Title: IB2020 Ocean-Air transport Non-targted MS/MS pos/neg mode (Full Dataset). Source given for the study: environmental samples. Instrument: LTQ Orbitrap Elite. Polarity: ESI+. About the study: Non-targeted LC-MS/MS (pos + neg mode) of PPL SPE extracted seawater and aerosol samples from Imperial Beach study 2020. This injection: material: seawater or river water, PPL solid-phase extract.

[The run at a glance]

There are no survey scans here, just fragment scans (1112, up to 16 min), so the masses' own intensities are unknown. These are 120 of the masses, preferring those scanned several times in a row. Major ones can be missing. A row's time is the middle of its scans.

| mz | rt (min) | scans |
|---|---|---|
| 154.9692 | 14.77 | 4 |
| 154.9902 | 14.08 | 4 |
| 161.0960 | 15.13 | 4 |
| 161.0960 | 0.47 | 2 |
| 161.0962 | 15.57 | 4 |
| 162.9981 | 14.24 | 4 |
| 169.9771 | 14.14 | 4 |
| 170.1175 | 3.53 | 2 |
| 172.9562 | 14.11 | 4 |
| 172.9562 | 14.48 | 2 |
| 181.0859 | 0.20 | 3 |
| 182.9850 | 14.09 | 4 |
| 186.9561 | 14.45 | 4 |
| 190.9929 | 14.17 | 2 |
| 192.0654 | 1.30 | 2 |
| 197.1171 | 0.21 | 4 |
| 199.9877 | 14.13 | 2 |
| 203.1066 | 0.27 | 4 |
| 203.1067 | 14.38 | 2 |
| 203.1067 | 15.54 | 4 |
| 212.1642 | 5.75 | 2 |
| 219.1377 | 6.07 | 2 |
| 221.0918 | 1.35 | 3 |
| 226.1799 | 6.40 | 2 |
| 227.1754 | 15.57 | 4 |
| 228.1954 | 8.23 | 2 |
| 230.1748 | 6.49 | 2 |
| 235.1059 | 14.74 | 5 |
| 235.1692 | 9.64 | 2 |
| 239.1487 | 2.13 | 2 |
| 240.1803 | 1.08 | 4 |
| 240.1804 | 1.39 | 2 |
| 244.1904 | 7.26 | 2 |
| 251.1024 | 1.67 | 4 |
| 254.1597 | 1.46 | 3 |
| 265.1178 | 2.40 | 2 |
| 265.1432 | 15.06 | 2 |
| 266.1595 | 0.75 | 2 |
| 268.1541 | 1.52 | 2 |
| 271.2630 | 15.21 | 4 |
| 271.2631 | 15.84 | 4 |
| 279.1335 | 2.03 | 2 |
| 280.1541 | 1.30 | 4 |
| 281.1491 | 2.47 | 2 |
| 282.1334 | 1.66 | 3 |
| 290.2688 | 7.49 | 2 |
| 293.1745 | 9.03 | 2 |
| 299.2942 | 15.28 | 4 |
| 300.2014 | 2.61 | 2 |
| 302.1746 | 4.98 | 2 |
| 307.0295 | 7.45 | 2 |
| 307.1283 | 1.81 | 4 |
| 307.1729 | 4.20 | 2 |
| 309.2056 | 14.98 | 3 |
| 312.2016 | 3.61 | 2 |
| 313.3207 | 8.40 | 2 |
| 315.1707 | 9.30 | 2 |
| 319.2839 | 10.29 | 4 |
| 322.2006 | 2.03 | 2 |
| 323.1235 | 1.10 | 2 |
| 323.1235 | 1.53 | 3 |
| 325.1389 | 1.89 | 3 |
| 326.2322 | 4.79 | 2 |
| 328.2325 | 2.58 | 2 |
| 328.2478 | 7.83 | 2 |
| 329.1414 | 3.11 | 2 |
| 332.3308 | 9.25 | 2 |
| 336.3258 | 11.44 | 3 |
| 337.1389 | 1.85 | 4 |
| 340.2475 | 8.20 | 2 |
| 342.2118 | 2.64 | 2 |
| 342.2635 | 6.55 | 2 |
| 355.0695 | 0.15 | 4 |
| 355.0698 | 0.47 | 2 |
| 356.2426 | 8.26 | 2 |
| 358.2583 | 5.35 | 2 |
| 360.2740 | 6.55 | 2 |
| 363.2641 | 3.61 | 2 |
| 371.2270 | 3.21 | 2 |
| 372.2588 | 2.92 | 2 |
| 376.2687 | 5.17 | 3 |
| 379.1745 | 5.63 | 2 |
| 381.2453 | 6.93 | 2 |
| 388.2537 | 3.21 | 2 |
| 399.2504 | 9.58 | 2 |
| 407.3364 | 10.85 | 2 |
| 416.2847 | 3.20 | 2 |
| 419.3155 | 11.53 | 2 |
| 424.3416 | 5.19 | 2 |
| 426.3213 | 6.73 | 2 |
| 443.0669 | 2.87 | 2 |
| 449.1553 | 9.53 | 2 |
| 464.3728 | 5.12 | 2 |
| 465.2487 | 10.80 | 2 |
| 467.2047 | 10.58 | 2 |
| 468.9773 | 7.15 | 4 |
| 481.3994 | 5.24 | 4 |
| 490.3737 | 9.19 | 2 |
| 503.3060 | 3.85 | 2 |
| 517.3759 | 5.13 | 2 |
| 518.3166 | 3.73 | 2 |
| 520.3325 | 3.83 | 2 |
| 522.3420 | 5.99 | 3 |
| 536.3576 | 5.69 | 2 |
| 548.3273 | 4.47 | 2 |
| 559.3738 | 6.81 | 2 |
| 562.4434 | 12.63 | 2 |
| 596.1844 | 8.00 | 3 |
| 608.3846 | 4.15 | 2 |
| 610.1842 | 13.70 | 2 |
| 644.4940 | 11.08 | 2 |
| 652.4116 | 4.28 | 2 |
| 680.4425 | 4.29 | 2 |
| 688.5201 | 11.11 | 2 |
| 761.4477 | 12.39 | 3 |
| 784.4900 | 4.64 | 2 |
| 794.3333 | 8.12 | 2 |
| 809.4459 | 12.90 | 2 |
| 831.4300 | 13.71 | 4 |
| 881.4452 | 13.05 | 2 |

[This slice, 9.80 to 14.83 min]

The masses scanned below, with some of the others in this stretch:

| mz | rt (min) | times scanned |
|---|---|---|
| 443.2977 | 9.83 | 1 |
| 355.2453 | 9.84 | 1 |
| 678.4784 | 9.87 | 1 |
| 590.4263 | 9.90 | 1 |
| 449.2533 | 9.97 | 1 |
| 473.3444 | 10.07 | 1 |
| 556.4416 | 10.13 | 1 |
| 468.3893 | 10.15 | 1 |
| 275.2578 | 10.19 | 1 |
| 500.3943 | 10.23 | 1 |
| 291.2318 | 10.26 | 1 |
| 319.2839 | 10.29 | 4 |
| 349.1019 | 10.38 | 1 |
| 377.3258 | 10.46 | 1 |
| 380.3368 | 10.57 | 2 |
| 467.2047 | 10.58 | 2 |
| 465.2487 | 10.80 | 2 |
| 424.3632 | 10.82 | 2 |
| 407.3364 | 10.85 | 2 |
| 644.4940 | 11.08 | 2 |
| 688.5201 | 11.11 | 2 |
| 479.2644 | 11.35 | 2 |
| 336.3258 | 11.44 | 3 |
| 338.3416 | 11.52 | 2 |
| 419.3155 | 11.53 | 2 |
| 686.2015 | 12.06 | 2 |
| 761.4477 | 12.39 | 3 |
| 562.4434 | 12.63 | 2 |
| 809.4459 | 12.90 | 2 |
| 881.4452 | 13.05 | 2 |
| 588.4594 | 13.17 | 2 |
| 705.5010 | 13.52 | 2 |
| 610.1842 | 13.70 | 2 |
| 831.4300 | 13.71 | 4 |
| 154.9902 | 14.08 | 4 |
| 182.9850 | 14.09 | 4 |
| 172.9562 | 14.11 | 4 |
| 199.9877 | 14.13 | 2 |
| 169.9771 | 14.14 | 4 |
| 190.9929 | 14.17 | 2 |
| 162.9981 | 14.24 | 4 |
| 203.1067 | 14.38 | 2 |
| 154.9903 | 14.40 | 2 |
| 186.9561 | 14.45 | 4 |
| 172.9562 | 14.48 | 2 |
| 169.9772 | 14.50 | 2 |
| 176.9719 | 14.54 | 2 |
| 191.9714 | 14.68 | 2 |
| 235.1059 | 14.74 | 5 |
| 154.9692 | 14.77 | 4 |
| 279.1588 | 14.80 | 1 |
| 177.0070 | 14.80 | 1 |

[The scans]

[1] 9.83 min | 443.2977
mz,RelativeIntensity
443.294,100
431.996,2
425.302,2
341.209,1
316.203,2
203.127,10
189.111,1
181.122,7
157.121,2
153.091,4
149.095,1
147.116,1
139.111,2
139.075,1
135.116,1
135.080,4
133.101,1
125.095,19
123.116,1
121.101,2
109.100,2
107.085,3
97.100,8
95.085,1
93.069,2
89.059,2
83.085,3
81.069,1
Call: Best ion formula, uncertain: C22H44NaO7+. This scan alone may not settle the call.
Annotated peaks: 81.069 C6H9+ | 83.085 C6H11+ | 89.059 C4H9O2+ | 93.069 C7H9+ | 95.085 C7H11+ | 97.100 C7H13+ | 107.085 C8H11+ | 109.100 C8H13+ | 121.101 C9H13+ | 123.116 C9H15+ | 125.095 C8H13O+ | 133.101 C10H13+ | 135.080 C9H11O+ | 135.116 C10H15+ | 139.075 C8H11O2+ | 139.111 C9H15O+ | 147.116 C11H15+ | 149.095 C10H13O+ | 153.091 C9H13O2+ | 157.121 C9H17O2+ | 181.122 C11H17O2+ | 189.111 C9H17O4+ | 203.127 C10H19O4+ | 443.294 C22H44NaO7+ precursor
Chance of each structure for C22H44O7 [M+Na]+: 3,6,9,12,15-Pentaoxaheptacosanoicacid, CCCCCCCCCCCCOCCOCCOCCOCCOCC(=O)O: 22% | not listed: 78%

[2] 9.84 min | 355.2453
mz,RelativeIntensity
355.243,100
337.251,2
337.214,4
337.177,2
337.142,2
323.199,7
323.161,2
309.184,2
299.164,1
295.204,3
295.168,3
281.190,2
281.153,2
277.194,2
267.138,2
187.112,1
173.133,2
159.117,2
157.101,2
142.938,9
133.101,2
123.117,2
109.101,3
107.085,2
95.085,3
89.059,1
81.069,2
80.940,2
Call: Small ions: 157.101 C12H13+, 133.101 C10H13+, 109.101 C8H13+, 107.085 C8H11+, 95.085 C7H11+, 89.059 C4H9O2+, 81.069 C6H9+.

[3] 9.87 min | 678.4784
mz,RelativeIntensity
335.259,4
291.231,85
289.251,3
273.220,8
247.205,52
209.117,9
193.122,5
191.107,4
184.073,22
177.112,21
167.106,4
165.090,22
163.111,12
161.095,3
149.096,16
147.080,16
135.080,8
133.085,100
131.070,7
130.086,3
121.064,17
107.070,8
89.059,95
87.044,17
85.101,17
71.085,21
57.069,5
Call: Tentatively CCCCCCCCCc1ccc(OCCOCCOCCOCCOCCOCCOCCOCCOCCOCCO)cc1 or a related isomer (C35H64O11, [M+NH4]+).
Annotated peaks: 57.069 C4H9+ | 71.085 C5H11+ | 85.101 C6H13+ | 87.044 C4H7O2+ | 89.059 C4H9O2+ | 107.070 C4H11O3+ | 121.064 C8H9O+ | 131.070 C6H11O3+ | 133.085 C6H13O3+ | 135.080 C9H11O+ | 147.080 C10H11O+ | 149.096 C10H13O+ | 163.111 C11H15O+ | 165.090 C10H13O2+ | 177.112 C8H17O4+ | 191.107 C12H15O2+ | 193.122 C12H17O2+ | 209.117 C12H17O3+ | 247.205 C17H27O+ | 273.220 C19H29O+ | 291.231 C19H31O2+
Chance of each structure for C35H64O11 [M+NH4]+: CCCCCCCCCc1ccc(OCCOCCOCCOCCOCCOCCOCCOCCOCCOCCO)cc1: 18% | CCCCCCC(C)(C)c1ccc(OCCOCCOCCOCCOCCOCCOCCOCCOCCOCCO)cc1: 14% | CC(C)CC(C)CC(C)c1ccc(OCCOCCOCCOCCOCCOCCOCCOCCOCCOCCO)cc1: 6% | not listed: 62%

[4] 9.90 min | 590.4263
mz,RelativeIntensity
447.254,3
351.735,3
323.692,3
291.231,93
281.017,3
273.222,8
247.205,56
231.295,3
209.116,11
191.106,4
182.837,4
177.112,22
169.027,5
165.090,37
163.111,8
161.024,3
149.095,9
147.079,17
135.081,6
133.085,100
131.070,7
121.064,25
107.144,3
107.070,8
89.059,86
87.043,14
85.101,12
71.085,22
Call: Tentatively CCCCCCCCCc1ccc(OCCOCCOCCOCCOCCOCCOCCOCCO)cc1 or a related isomer (C31H56O9, [M+NH4]+).
Annotated peaks: 71.085 C5H11+ | 85.101 C6H13+ | 87.043 C4H7O2+ | 107.070 C4H11O3+ | 121.064 C8H9O+ | 131.070 C6H11O3+ | 135.081 C9H11O+ | 147.079 C10H11O+ | 149.095 C10H13O+ | 163.111 C11H15O+ | 165.090 C10H13O2+ | 191.106 C12H15O2+ | 209.116 C12H17O3+ | 247.205 C17H27O+ | 291.231 C19H31O2+
Chance of each structure for C31H56O9 [M+NH4]+: CCCCCCCCCc1ccc(OCCOCCOCCOCCOCCOCCOCCOCCO)cc1: 30% | CCCCCCC(C)(C)c1ccc(OCCOCCOCCOCCOCCOCCOCCOCCO)cc1: 20% | not listed: 50%

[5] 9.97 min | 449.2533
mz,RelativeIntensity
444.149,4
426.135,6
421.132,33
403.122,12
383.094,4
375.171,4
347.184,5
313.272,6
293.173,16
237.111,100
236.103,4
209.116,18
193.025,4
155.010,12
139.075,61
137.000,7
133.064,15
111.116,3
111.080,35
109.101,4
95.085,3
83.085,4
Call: Best ion formula, uncertain: C25H37O7+.
Annotated peaks: 83.085 C6H11+ | 111.080 C7H11O+ | 133.064 C9H9O+ | 139.075 C8H11O2+ | 209.116 C12H17O3+ | 237.111 C13H17O4+ | 293.173 C17H25O4+ | 347.184 C20H27O5+

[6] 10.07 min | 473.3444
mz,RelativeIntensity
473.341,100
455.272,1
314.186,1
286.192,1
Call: Composition C24H50NaO7+; not identified further. This ion alone may not settle the call.

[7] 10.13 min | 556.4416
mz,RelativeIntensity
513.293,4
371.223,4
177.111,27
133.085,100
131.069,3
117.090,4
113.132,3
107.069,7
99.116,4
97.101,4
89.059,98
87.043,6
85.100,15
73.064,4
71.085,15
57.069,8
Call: Tentatively Octaethylene glycol monododecyl ether, CCCCCCCCCCCCOCCOCCOCCOCCOCCOCCOCCOCCO or a related isomer (C28H58O9, [M+NH4]+).
Annotated peaks: 57.069 C4H9+ | 71.085 C5H11+ | 73.064 C4H9O+ | 85.100 C6H13+ | 87.043 C4H7O2+ | 89.059 C4H9O2+ | 97.101 C7H13+ | 107.069 C4H11O3+ | 117.090 C6H13O2+ | 133.085 C6H13O3+ | 177.111 C8H17O4+

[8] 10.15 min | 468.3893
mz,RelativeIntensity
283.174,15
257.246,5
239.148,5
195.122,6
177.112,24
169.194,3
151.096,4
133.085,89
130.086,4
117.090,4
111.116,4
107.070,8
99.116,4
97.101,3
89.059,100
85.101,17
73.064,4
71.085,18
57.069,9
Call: Tentatively Hexaethylene glycol monododecyl ether, CCCCCCCCCCCCOCCOCCOCCOCCOCCOCCO or a related isomer (C24H50O7, [M+NH4]+).
Annotated peaks: 57.069 C4H9+ | 71.085 C5H11+ | 73.064 C4H9O+ | 85.101 C6H13+ | 99.116 C7H15+ | 107.070 C4H11O3+ | 111.116 C8H15+ | 117.090 C6H13O2+ | 195.122 C8H19O5+ | 239.148 C10H23O6+ | 257.246 C16H33O2+ | 283.174 C12H27O7+

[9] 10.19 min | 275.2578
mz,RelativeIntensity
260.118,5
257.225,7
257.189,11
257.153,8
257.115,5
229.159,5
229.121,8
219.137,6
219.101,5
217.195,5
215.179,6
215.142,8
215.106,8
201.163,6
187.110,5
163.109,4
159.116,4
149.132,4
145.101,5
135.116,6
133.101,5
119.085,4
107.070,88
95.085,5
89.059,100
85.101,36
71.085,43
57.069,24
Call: Tentatively 2-(2-dodecoxyethoxy)ethanol, CCCCCCCCCCCCOCCOCCO or a related isomer (C16H34O3, [M+H]+).
Annotated peaks: 57.069 C4H9+ | 71.085 C5H11+ | 85.101 C6H13+ | 95.085 C7H11+ | 107.070 C4H11O3+ | 135.116 C10H15+ | 149.132 C11H17+

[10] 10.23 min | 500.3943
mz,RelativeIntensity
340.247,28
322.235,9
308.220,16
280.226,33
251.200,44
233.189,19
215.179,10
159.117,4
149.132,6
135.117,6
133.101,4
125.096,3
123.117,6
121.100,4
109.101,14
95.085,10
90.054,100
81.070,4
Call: Best ion formula, uncertain: C28H54NO6+.
Annotated peaks: 90.054 C3H8NO2+ | 95.085 C7H11+ | 109.101 C8H13+ | 121.100 C9H13+ | 123.117 C9H15+ | 135.117 C10H15+ | 149.132 C11H17+ | 159.117 C12H15+ | 215.179 C16H23+ | 233.189 C16H25O+ | 251.200 C16H27O2+ | 280.226 C17H30NO2+ | 340.247 C19H34NO4+

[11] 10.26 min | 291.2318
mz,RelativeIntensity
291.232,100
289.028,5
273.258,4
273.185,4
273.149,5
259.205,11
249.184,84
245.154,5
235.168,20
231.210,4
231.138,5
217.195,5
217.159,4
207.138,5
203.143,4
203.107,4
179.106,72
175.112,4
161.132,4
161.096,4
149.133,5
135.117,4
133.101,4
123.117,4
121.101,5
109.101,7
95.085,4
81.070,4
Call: Likely formula C19H30O2 ([M+H]+, ion C19H31O2+).
Annotated peaks: 81.070 C6H9+ | 95.085 C7H11+ | 109.101 C8H13+ | 121.101 C9H13+ | 123.117 C9H15+ | 133.101 C10H13+ | 135.117 C10H15+ | 161.096 C11H13O+ | 161.132 C12H17+ | 175.112 C12H15O+ | 179.106 C11H15O2+ | 203.143 C14H19O+ | 207.138 C13H19O2+ | 231.210 C17H27+ | 235.168 C15H23O2+ | 249.184 C16H25O2+ | 259.205 C18H27O+ | 291.232 C19H31O2+ precursor

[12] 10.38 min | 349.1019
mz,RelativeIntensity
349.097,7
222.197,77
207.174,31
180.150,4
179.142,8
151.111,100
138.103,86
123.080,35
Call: Small ions: 151.111 C10H15O+, 123.080 C8H11O+.

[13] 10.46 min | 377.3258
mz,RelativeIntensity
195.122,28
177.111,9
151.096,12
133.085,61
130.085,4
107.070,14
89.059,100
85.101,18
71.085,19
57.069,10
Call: Tentatively 2-[2-[2-(2-tridecoxyethoxy)ethoxy]ethoxy]ethanol, CCCCCCCCCCCCCOCCOCCOCCOCCO or a related isomer (C21H44O5, [M+H]+). Likely class: Organooxygen compounds.
Annotated peaks: 57.069 C4H9+ | 71.085 C5H11+ | 85.101 C6H13+ | 107.070 C4H11O3+ | 151.096 C6H15O4+ | 195.122 C8H19O5+

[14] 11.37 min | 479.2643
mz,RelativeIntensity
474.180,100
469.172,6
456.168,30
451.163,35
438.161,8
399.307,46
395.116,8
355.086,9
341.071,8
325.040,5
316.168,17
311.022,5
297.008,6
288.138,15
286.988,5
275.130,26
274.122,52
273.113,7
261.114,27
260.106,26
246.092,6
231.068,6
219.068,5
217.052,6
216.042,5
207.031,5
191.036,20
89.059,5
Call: Mass differences fit SO3 to 399.307. Small ions: 89.059 C4H9O2+.

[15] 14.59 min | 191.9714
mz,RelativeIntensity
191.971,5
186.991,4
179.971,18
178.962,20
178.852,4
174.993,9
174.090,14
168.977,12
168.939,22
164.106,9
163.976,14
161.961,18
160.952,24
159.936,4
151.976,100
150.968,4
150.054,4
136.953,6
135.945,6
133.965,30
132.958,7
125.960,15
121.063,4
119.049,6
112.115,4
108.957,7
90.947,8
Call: Likely inorganic or metal-containing ion.

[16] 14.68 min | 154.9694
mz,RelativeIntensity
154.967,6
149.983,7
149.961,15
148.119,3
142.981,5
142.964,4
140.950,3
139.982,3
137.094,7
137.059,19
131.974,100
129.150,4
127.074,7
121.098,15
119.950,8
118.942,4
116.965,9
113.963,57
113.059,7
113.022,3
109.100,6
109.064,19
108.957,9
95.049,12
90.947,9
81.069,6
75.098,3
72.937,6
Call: Likely inorganic or metal-containing ion.

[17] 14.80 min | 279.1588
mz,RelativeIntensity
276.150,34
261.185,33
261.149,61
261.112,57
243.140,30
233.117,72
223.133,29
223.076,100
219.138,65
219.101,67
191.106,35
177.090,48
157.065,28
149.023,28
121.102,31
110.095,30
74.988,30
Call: Composition C16H23O4+; not identified further.

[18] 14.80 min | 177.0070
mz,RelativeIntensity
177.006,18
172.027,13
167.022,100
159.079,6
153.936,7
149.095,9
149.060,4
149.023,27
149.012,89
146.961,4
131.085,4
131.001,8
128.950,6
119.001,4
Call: Likely metal adduct ion.

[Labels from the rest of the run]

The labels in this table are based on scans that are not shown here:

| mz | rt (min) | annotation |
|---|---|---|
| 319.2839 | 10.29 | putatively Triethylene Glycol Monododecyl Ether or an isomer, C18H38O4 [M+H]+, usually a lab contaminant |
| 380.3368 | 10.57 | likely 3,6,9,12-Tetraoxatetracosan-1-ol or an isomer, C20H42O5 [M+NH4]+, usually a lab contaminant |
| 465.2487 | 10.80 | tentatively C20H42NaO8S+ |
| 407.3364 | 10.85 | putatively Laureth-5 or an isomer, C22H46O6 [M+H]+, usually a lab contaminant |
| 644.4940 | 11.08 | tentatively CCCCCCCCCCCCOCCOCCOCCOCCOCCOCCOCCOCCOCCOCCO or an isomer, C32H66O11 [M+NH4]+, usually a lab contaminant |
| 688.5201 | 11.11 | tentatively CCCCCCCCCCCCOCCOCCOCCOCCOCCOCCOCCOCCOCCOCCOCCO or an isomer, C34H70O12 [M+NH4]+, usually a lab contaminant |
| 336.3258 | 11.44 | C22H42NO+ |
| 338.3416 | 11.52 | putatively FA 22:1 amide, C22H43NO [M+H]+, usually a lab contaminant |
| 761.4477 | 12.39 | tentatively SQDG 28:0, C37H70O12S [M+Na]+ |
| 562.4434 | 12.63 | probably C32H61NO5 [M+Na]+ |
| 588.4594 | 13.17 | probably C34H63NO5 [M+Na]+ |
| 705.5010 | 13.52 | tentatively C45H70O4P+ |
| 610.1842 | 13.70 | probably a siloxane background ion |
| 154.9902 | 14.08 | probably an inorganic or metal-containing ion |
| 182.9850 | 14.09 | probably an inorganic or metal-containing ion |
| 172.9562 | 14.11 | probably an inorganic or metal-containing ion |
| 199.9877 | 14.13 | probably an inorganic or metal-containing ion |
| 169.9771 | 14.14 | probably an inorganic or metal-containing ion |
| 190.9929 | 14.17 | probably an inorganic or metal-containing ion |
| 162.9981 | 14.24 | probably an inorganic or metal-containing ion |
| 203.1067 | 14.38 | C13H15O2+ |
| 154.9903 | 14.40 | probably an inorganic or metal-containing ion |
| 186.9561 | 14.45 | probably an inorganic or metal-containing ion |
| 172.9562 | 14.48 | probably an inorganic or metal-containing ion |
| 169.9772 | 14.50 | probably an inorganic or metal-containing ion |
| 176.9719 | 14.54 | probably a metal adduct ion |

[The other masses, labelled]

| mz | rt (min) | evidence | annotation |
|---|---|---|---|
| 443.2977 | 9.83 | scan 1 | tentatively C22H44NaO7+ |
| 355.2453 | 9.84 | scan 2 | unknown |
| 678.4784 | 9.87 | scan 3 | tentatively CCCCCCCCCc1ccc(OCCOCCOCCOCCOCCOCCOCCOCCOCCOCCO)cc1 or an isomer, C35H64O11 [M+NH4]+, usually a lab contaminant |
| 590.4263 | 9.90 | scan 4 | tentatively CCCCCCCCCc1ccc(OCCOCCOCCOCCOCCOCCOCCOCCO)cc1 or an isomer, C31H56O9 [M+NH4]+, usually a lab contaminant |
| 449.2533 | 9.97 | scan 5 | tentatively C25H37O7+ |
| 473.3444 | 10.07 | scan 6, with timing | probably [M+Na]+ of the molecule that gives 468.3893 (tentatively Hexaethylene glycol monododecyl ether or an isomer), usually a lab contaminant |
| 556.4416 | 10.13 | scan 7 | tentatively Octaethylene glycol monododecyl ether or an isomer, C28H58O9 [M+NH4]+, usually a lab contaminant |
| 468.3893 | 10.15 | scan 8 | tentatively Hexaethylene glycol monododecyl ether or an isomer, C24H50O7 [M+NH4]+, usually a lab contaminant |
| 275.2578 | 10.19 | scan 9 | tentatively 2-(2-dodecoxyethoxy)ethanol or an isomer, C16H34O3 [M+H]+, usually a lab contaminant |
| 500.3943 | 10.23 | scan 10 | tentatively C28H54NO6+ |
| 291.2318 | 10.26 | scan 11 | probably C19H30O2 [M+H]+ |
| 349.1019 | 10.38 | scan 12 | unknown |
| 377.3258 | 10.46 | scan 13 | tentatively 2-[2-[2-(2-tridecoxyethoxy)ethoxy]ethoxy]ethanol or an isomer, C21H44O5 [M+H]+, usually a lab contaminant |
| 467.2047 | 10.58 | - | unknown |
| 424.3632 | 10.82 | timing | probably [M+NH4]+ of the molecule that gives 407.3364 (putatively Laureth-5 or an isomer), usually a lab contaminant |
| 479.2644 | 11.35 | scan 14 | unknown |
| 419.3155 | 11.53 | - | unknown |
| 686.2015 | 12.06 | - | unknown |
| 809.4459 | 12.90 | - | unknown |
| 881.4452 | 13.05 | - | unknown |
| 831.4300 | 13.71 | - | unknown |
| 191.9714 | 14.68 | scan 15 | probably an inorganic or metal-containing ion |
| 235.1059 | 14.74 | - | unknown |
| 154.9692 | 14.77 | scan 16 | probably an inorganic or metal-containing ion |
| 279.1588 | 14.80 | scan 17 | probably C16H23O4+ |
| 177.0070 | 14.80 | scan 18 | probably a metal adduct ion |

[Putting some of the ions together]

- At 10.15 min, 2 masses probably come from one molecule, tentatively Hexaethylene glycol monododecyl ether or an isomer (C24H50O7), usually a lab contaminant: 468.3893 [M+NH4]+ and 473.3444 [M+Na]+.
- At 10.85 min, 2 masses probably come from one molecule, putatively Laureth-5 or an isomer (C22H46O6), usually a lab contaminant: 407.3364 [M+H]+ and 424.3632 [M+NH4]+.